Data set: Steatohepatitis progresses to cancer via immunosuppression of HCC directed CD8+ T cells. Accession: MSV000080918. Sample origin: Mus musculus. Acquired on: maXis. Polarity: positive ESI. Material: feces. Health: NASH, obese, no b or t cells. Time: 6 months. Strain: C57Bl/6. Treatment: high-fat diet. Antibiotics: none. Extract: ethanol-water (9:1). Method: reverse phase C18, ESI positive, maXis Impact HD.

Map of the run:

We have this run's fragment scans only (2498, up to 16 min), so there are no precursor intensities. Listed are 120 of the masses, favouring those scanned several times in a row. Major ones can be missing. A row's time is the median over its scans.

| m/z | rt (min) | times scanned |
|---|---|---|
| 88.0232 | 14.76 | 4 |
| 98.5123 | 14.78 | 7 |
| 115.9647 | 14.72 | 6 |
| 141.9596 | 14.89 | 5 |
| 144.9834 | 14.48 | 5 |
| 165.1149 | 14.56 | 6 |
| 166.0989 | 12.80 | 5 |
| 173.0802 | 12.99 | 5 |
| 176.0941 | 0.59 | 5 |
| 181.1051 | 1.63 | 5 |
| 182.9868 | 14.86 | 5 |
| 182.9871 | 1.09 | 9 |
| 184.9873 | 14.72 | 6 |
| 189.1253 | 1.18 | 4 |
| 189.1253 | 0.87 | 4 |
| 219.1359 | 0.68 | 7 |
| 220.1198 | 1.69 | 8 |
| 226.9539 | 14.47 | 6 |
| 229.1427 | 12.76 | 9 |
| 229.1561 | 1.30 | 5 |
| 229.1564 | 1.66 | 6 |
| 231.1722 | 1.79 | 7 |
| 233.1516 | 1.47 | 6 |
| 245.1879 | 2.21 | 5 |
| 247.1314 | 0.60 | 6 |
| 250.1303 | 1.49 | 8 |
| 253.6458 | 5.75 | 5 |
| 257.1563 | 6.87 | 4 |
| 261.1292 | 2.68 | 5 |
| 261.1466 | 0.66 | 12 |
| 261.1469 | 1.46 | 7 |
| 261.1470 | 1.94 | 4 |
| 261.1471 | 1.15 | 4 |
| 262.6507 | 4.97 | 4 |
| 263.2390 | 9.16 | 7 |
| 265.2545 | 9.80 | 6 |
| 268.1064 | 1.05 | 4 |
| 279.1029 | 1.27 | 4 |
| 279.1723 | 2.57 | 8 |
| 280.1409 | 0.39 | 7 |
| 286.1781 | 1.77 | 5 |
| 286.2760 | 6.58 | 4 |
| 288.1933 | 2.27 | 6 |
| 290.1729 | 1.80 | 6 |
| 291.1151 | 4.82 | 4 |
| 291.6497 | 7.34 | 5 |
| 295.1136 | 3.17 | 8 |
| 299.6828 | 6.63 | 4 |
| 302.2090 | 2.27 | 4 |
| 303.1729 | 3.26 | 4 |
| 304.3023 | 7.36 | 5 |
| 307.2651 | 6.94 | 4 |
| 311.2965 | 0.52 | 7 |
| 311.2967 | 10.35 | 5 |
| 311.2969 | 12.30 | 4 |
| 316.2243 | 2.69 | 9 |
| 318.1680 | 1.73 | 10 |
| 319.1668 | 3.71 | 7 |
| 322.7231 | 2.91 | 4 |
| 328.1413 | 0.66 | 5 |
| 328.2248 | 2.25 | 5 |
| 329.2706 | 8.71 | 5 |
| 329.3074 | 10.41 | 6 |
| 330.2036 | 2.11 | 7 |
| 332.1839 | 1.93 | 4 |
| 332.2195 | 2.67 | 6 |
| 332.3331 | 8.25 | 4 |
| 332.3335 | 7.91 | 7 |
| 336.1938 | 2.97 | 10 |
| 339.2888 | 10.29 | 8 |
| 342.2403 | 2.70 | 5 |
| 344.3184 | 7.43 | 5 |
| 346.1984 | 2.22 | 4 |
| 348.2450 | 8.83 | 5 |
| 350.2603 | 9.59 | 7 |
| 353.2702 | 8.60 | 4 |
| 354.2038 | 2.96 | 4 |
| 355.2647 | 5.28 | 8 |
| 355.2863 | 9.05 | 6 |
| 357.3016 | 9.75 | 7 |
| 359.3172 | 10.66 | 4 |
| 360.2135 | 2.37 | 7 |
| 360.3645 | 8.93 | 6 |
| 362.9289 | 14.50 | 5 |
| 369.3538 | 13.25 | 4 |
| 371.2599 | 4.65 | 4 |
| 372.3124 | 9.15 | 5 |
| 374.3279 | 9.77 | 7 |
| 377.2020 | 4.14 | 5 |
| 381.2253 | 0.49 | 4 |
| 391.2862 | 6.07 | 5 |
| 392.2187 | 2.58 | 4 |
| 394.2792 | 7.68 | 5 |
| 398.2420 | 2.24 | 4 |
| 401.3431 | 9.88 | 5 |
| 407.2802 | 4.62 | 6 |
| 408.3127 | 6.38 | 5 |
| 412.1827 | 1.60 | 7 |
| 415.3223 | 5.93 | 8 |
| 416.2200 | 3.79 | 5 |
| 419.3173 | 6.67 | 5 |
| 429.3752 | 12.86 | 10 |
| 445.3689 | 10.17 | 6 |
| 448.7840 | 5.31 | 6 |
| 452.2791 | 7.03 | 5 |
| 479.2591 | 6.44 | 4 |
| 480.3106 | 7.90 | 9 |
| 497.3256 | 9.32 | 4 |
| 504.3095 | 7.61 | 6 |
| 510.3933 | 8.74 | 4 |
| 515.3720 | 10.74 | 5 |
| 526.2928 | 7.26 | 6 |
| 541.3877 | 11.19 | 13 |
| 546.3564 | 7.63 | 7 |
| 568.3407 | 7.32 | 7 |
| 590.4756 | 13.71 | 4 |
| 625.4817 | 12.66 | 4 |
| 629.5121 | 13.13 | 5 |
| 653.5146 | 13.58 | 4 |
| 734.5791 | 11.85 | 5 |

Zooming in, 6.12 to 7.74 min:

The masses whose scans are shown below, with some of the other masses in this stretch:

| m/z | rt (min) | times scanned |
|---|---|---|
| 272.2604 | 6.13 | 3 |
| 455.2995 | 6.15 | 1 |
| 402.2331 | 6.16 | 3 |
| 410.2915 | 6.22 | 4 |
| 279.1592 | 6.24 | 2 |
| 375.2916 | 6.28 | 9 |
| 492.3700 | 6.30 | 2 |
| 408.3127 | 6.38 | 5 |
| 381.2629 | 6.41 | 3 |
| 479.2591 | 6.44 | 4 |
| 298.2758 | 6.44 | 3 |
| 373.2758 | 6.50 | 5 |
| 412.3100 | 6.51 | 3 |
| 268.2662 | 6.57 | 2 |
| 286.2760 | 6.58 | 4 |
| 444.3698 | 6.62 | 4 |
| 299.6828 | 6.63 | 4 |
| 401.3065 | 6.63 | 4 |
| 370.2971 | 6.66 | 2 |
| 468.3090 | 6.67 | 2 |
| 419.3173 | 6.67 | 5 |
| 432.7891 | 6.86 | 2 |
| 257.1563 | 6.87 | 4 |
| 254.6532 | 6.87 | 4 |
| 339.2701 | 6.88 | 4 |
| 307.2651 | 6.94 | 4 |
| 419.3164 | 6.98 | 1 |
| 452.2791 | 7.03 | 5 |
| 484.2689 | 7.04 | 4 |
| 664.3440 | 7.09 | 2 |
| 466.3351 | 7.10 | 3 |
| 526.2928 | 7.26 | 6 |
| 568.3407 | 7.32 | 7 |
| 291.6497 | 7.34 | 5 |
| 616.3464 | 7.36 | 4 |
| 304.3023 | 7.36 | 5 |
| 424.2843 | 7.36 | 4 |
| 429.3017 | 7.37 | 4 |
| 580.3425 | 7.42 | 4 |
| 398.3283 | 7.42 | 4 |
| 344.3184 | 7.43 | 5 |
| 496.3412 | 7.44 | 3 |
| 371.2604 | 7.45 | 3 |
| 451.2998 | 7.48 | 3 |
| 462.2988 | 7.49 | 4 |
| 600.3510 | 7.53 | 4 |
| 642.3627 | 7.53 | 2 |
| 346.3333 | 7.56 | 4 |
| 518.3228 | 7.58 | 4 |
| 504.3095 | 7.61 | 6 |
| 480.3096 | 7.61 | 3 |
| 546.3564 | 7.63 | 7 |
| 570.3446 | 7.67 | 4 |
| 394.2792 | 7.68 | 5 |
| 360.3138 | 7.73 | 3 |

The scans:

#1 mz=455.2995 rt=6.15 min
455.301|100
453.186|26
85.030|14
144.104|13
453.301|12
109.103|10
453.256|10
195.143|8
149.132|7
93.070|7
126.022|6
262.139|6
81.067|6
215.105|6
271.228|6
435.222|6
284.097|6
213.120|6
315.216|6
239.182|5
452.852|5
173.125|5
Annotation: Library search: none. No formula scored well. Fragments with one fitting formula: 144.104 C7H14NO2+, 109.103 C8H13+, 85.030 C4H5O2+.

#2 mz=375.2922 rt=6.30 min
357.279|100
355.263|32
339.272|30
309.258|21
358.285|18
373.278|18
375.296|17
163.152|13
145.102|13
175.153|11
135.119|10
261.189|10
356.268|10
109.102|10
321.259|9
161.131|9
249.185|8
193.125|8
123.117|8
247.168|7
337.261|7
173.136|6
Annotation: Best ion formula, uncertain: C24H39O3+.
Peaks: 357.279 = C24H37O2+ (H2O lost); 339.272 = C24H35O+ (2 H2O lost); 321.259 = C24H33+ (3 H2O lost); 309.258 = C23H33+; 249.185 = C16H25O2+; 247.168 = C16H23O2+; 145.102 = C11H13+; 135.119 = C10H15+; 123.117 = C9H15+; 109.102 = C8H13+

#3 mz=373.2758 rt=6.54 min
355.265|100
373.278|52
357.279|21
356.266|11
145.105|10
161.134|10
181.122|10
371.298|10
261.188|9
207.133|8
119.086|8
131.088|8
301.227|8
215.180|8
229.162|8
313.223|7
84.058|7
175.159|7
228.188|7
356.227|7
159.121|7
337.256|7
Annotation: Composition C24H37O3+; not identified further. Class: Steroids and steroid derivatives.
Peaks: 373.278 = C24H37O3+ (precursor); 355.265 = C24H35O2+ (H2O lost); 337.256 = C24H33O+ (2 H2O lost); 261.188 = C17H25O2+; 229.162 = C16H21O+; 215.180 = C16H23+; 181.122 = C11H17O2+; 161.134 = C12H17+; 119.086 = C9H11+

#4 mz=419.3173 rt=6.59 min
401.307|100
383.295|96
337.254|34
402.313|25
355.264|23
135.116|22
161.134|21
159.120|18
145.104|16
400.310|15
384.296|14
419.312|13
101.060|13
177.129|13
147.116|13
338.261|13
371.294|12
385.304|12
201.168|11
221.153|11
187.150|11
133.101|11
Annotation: Ion C26H43O4+, likely [M+H]+ of C26H42O4; structure open.
Peaks: 401.307 = C26H41O3+ (H2O lost); 383.295 = C26H39O2+ (2 H2O lost); 371.294 = C25H39O2+ (CH4O2 lost); 355.264 = C24H35O2+; 337.254 = C24H33O+; 221.153 = C14H21O2+; 187.150 = C14H19+; 177.129 = C12H17O+; 161.134 = C12H17+; 135.116 = C10H15+; 133.101 = C10H13+; 101.060 = C5H9O2+

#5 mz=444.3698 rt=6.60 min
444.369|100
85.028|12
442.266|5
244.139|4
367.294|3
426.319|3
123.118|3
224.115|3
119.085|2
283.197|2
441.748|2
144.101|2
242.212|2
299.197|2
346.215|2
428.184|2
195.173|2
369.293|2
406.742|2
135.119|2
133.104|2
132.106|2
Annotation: acylcarnitine; CAR 18:0;O; C25H49NO5; [M+H]+. The places of the oxygens and of any double bond are not determined.
Peaks: 444.369 = C25H50NO5+ (precursor); 242.212 = C14H28NO2+; 144.101 = C7H14NO2+; 135.119 = C10H15+; 123.118 = C9H15+; 119.085 = C9H11+; 85.028 = C4H5O2+

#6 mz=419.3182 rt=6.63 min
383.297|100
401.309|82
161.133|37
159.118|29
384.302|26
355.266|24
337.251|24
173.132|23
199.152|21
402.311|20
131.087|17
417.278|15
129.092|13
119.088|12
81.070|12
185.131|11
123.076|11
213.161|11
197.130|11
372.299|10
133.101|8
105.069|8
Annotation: Ion C26H43O4+, likely [M+H]+ of C26H42O4; structure open.
Peaks: 401.309 = C26H41O3+ (H2O lost); 383.297 = C26H39O2+ (2 H2O lost); 355.266 = C24H35O2+; 337.251 = C24H33O+; 173.132 = C13H17+; 161.133 = C12H17+; 159.118 = C12H15+; 133.101 = C10H13+; 131.087 = C10H11+; 129.092 = C7H13O2+; 105.069 = C8H9+; 81.070 = C6H9+

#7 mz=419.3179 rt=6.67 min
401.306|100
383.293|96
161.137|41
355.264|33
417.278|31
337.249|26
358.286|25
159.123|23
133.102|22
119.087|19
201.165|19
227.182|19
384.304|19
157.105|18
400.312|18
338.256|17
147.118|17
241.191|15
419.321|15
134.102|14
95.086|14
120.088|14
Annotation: Composition C26H43O4+; not identified further.
Peaks: 419.321 = C26H43O4+ (precursor); 401.306 = C26H41O3+ (H2O lost); 383.293 = C26H39O2+ (2 H2O lost); 355.264 = C24H35O2+; 227.182 = C17H23+; 201.165 = C15H21+; 147.118 = C11H15+; 133.102 = C10H13+; 119.087 = C9H11+; 95.086 = C7H11+

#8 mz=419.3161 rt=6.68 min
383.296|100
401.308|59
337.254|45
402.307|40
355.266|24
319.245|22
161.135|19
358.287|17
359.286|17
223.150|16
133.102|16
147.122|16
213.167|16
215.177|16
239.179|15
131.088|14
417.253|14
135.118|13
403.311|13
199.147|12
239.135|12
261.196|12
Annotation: Composition C26H43O4+; not identified further.
Peaks: 401.308 = C26H41O3+ (H2O lost); 383.296 = C26H39O2+ (2 H2O lost); 355.266 = C24H35O2+; 337.254 = C24H33O+; 319.245 = C24H31+; 223.150 = C17H19+; 213.167 = C16H21+; 161.135 = C12H17+; 135.118 = C10H15+; 133.102 = C10H13+; 131.088 = C10H11+

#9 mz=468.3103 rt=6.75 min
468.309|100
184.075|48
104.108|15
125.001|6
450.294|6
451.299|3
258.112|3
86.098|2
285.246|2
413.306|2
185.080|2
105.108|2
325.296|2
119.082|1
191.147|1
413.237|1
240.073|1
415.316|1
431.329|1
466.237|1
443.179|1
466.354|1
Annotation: [M+H]+ of LPC 14:0, C22H46NO7P (rule-based lipid annotation). Branching and the place of the chain on the backbone are not determined.
Peaks: 468.309 = C22H47NO7P+ (precursor); 413.306 = C20H46O6P+ (C2HNO lost); 285.246 = C17H33O3+; 258.112 = C8H21NO6P+; 125.001 = C2H6O4P+; 104.108 = C5H14NO+; 86.098 = C5H12N+

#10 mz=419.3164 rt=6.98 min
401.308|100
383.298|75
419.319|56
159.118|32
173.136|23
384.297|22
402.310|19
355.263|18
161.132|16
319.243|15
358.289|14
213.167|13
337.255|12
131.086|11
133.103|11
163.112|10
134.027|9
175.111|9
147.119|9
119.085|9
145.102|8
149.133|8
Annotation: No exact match. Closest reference: a known compound, COC(=O)CCC(C)C1CCC2C3CC(=O)C4CC(O)CCC4(C)C3CCC12C ([M+H]+ 405.2999), shifted by +14.0157 (+CH2). That gives C26H42O4 ([M+H]+). The link is tentative.
Peaks: 419.319 = C26H43O4+ (precursor); 401.308 = C26H41O3+ (H2O lost); 383.298 = C26H39O2+ (2 H2O lost); 355.263 = C24H35O2+; 337.255 = C24H33O+; 319.243 = C24H31+; 175.111 = C12H15O+; 163.112 = C11H15O+; 161.132 = C12H17+; 159.118 = C12H15+; 149.133 = C11H17+; 147.119 = C11H15+; 145.102 = C11H13+; 133.103 = C10H13+; 131.086 = C10H11+; 119.085 = C9H11+

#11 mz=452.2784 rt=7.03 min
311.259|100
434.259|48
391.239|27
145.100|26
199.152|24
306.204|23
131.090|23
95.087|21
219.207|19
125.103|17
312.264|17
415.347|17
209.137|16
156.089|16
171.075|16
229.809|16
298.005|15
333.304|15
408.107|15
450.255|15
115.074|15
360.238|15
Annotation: LPE 16:1, C21H42NO7P, [M+H]+; lysophosphatidylethanolamine by its class-specific fragments. The chain is known only by its carbons and double bonds.
Peaks: 333.304 = C19H41O4+; 311.259 = C19H35O3+; 115.074 = C6H11O2+; 95.087 = C7H11+

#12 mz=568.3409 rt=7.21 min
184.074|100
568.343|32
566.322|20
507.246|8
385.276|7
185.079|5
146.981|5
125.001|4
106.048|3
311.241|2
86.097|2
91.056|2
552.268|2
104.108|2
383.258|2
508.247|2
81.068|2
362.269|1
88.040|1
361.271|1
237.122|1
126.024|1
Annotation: Composition C30H51NO7P+; not identified further. Class: Glycerophospholipids.
Peaks: 568.343 = C30H51NO7P+ (precursor); 184.074 = C5H15NO4P+

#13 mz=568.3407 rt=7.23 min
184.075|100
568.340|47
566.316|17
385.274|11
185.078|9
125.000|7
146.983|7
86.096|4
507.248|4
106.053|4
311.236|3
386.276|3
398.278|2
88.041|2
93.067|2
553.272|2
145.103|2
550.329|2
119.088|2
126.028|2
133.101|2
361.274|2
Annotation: Composition C30H51NO7P+; not identified further.
Peaks: 568.340 = C30H51NO7P+ (precursor); 184.075 = C5H15NO4P+; 146.983 = C4H4O4P+; 125.000 = C2H6O4P+; 86.096 = C5H12N+

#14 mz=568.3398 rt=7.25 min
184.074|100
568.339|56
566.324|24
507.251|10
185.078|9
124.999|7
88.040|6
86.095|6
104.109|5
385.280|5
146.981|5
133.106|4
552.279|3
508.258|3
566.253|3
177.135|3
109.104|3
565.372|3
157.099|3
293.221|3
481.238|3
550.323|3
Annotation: Composition C30H51NO7P+; not identified further.
Peaks: 568.339 = C30H51NO7P+ (precursor); 184.074 = C5H15NO4P+; 104.109 = C5H14NO+; 88.040 = C3H6NO2+

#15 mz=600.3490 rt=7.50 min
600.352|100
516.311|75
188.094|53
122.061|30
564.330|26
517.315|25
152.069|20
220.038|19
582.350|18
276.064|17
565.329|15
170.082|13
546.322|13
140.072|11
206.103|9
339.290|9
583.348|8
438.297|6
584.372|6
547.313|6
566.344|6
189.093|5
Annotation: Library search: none. No formula scored well. Neutral losses: 2 H2O to 564.330, 3 H2O to 546.322.

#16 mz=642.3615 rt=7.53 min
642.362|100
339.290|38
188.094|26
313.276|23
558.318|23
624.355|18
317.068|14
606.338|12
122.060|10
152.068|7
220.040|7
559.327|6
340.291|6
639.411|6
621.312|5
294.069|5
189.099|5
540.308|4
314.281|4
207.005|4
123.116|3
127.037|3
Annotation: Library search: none. No formula scored well. Neutral losses: H2O to 624.355, 2 H2O to 606.338.

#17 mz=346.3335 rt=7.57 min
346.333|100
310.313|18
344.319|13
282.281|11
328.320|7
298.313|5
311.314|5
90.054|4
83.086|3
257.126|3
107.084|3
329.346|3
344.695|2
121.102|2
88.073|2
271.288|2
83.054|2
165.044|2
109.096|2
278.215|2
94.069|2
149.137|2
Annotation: Best ion formula, uncertain: C20H44NO3+.
Peaks: 346.333 = C20H44NO3+ (precursor); 328.320 = C20H42NO2+ (H2O lost); 310.313 = C20H40NO+ (2 H2O lost); 298.313 = C19H40NO+ (CH4O2 lost); 282.281 = C18H36NO+; 121.102 = C9H13+; 90.054 = C3H8NO2+; 83.086 = C6H11+

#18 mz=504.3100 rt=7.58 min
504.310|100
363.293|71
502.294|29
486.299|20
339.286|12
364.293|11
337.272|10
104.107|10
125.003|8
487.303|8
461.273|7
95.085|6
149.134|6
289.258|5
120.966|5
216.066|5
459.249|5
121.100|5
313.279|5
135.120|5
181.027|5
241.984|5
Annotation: Likely the lipid LPE 20:3 (C25H46NO7P, [M+H]+).
Peaks: 504.310 = C25H47NO7P+ (precursor); 486.299 = C25H45NO6P+ (H2O lost); 461.273 = C23H42O7P+ (C2H5N lost); 459.249 = C23H40O7P+ (C2H7N lost); 363.293 = C23H39O3+; 216.066 = C12H10NO3+; 181.027 = C5H10O5P+; 149.134 = C11H17+; 121.100 = C9H13+; 104.107 = C5H14NO+; 95.085 = C7H11+

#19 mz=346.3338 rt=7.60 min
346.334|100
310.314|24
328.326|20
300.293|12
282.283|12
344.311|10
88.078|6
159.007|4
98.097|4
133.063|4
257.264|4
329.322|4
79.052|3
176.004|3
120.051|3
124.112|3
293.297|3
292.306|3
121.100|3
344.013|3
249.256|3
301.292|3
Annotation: Best ion formula, uncertain: C20H44NO3+.
Peaks: 346.334 = C20H44NO3+ (precursor); 328.326 = C20H42NO2+ (H2O lost); 310.314 = C20H40NO+ (2 H2O lost); 300.293 = C18H38NO2+ (C2H6O lost); 282.283 = C18H36NO+; 124.112 = C8H14N+; 98.097 = C6H12N+

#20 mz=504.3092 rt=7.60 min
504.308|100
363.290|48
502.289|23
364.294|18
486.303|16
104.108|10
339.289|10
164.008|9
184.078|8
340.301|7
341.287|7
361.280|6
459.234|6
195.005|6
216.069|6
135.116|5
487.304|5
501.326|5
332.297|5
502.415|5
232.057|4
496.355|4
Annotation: Best ion formula, uncertain: C25H47NO7P+.
Peaks: 504.308 = C25H47NO7P+ (precursor); 486.303 = C25H45NO6P+ (H2O lost); 363.290 = C23H39O3+; 341.287 = C24H37O+; 340.301 = C24H38N+; 339.289 = C21H39O3+; 332.297 = C22H38NO+; 232.057 = C5H15NO7P+; 195.005 = C5H8O6P+; 184.078 = C12H10NO+; 135.116 = C10H15+; 104.108 = C5H14NO+

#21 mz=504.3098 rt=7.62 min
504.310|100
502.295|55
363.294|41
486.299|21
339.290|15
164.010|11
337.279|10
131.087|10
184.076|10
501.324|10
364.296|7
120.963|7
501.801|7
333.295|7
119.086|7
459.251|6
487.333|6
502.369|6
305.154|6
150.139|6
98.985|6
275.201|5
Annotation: Best ion formula, uncertain: C25H47NO7P+.
Peaks: 504.310 = C25H47NO7P+ (precursor); 486.299 = C25H45NO6P+ (H2O lost); 459.251 = C23H40O7P+ (C2H7N lost); 363.294 = C23H39O3+; 339.290 = C21H39O3+; 305.154 = C14H26O5P+; 275.201 = C18H27O2+; 184.076 = C12H10NO+; 131.087 = C10H11+; 119.086 = C9H11+; 98.985 = H4O4P+

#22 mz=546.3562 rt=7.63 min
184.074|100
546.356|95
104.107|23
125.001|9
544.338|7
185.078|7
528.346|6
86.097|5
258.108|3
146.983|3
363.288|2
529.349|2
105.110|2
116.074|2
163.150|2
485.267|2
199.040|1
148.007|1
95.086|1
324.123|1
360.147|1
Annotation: Likely the lipid LPC 20:3 (C28H52NO7P, [M+H]+).
Peaks: 546.356 = C28H53NO7P+ (precursor); 528.346 = C28H51NO6P+ (H2O lost); 184.074 = C5H15NO4P+; 125.001 = C2H6O4P+; 104.107 = C5H14NO+; 86.097 = C5H12N+

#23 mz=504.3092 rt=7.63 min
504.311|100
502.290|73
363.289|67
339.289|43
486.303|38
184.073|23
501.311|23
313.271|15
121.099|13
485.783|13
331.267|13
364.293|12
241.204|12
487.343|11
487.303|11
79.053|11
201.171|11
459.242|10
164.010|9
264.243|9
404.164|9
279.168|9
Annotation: Best ion formula, uncertain: C25H47NO7P+. Class: Glycerophospholipids.
Peaks: 504.311 = C25H47NO7P+ (precursor); 486.303 = C25H45NO6P+ (H2O lost); 363.289 = C23H39O3+; 339.289 = C21H39O3+; 331.267 = C22H35O2+; 184.073 = C5H15NO4P+; 164.010 = C4H7NO4P+

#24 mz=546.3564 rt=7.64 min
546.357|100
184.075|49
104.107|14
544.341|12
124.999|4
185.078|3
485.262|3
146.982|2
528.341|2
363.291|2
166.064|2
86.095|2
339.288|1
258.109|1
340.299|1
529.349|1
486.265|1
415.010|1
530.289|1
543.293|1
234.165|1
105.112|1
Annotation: Likely the lipid LPC 20:3 (C28H52NO7P, [M+H]+).
Peaks: 546.357 = C28H53NO7P+ (precursor); 184.075 = C5H15NO4P+; 124.999 = C2H6O4P+; 104.107 = C5H14NO+

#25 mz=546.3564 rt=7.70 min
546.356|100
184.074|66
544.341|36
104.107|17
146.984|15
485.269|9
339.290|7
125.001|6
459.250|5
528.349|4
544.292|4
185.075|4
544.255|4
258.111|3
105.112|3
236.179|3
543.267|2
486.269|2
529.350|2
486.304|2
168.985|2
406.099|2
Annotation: A weak lead: LPC 20:3, C28H52NO7P, [M+H]+.
Peaks: 546.356 = C28H53NO7P+ (precursor); 528.349 = C28H51NO6P+ (H2O lost); 459.250 = C23H40O7P+ (C5H13N lost); 339.290 = C21H39O3+; 184.074 = C5H15NO4P+; 146.984 = C4H4O4P+; 125.001 = C2H6O4P+; 104.107 = C5H14NO+

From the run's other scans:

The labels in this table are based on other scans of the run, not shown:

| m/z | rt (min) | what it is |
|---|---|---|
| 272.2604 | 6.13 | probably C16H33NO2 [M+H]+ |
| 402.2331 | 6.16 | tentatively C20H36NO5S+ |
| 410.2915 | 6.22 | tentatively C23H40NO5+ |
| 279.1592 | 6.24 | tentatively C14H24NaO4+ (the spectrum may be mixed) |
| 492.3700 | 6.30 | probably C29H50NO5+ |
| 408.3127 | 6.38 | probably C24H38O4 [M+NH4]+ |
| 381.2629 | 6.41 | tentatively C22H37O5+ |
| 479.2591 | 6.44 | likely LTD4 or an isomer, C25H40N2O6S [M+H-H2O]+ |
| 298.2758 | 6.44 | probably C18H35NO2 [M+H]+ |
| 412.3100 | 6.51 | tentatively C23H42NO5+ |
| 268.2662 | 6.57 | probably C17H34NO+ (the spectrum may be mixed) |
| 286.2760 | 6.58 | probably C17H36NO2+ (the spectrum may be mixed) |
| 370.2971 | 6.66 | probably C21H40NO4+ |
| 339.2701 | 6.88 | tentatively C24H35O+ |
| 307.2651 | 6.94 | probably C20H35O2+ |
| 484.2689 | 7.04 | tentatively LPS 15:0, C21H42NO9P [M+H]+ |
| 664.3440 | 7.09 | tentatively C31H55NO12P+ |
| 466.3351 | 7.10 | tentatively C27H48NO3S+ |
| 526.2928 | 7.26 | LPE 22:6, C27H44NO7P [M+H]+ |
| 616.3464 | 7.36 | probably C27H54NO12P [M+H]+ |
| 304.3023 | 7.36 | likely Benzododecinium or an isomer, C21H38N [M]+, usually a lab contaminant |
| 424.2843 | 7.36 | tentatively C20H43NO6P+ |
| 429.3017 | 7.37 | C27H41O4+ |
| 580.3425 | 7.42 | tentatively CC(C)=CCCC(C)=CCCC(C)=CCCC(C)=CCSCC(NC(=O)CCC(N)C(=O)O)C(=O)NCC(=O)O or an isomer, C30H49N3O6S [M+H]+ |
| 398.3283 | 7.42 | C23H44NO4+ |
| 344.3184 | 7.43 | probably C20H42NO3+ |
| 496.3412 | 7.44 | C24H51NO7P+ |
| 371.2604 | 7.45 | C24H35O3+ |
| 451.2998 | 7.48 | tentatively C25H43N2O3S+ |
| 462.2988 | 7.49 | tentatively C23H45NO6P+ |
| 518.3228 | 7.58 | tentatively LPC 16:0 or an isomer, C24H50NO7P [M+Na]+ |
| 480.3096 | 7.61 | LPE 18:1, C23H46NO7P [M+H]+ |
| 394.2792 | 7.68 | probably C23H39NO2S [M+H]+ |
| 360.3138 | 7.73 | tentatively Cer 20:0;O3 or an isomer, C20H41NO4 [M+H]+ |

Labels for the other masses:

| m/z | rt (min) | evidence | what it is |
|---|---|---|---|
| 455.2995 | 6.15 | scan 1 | no label |
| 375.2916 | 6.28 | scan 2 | tentatively C24H39O3+ |
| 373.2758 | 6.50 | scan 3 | C24H37O3+ |
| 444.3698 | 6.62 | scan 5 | CAR 18:0;O, C25H49NO5 [M+H]+ |
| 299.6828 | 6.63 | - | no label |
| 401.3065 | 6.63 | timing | probably [M+H-H2O]+ of the molecule that gives 419.3173 (C26H42O4) |
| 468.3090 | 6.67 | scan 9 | LPC 14:0, C22H46NO7P [M+H]+ |
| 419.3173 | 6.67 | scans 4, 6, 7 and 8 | probably C26H42O4 [M+H]+ |
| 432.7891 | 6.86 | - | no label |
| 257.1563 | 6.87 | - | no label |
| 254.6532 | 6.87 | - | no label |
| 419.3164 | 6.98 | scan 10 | probably C26H42O4 [M+H]+ |
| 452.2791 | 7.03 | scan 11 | LPE 16:1, C21H42NO7P [M+H]+ |
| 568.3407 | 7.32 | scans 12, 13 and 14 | C30H51NO7P+ |
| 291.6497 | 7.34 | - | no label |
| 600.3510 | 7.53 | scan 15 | no label |
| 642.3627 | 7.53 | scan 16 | no label |
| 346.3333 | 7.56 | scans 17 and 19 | tentatively C20H44NO3+ |
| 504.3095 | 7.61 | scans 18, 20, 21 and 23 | likely LPE 20:3, C25H46NO7P [M+H]+ |
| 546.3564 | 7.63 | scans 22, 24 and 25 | likely LPC 20:3, C28H52NO7P [M+H]+ |
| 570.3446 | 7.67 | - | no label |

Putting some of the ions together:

- At 6.67 min, 2 masses probably come from one molecule, C26H42O4: 419.3173 [M+H]+ and 401.3065 [M+H-H2O]+.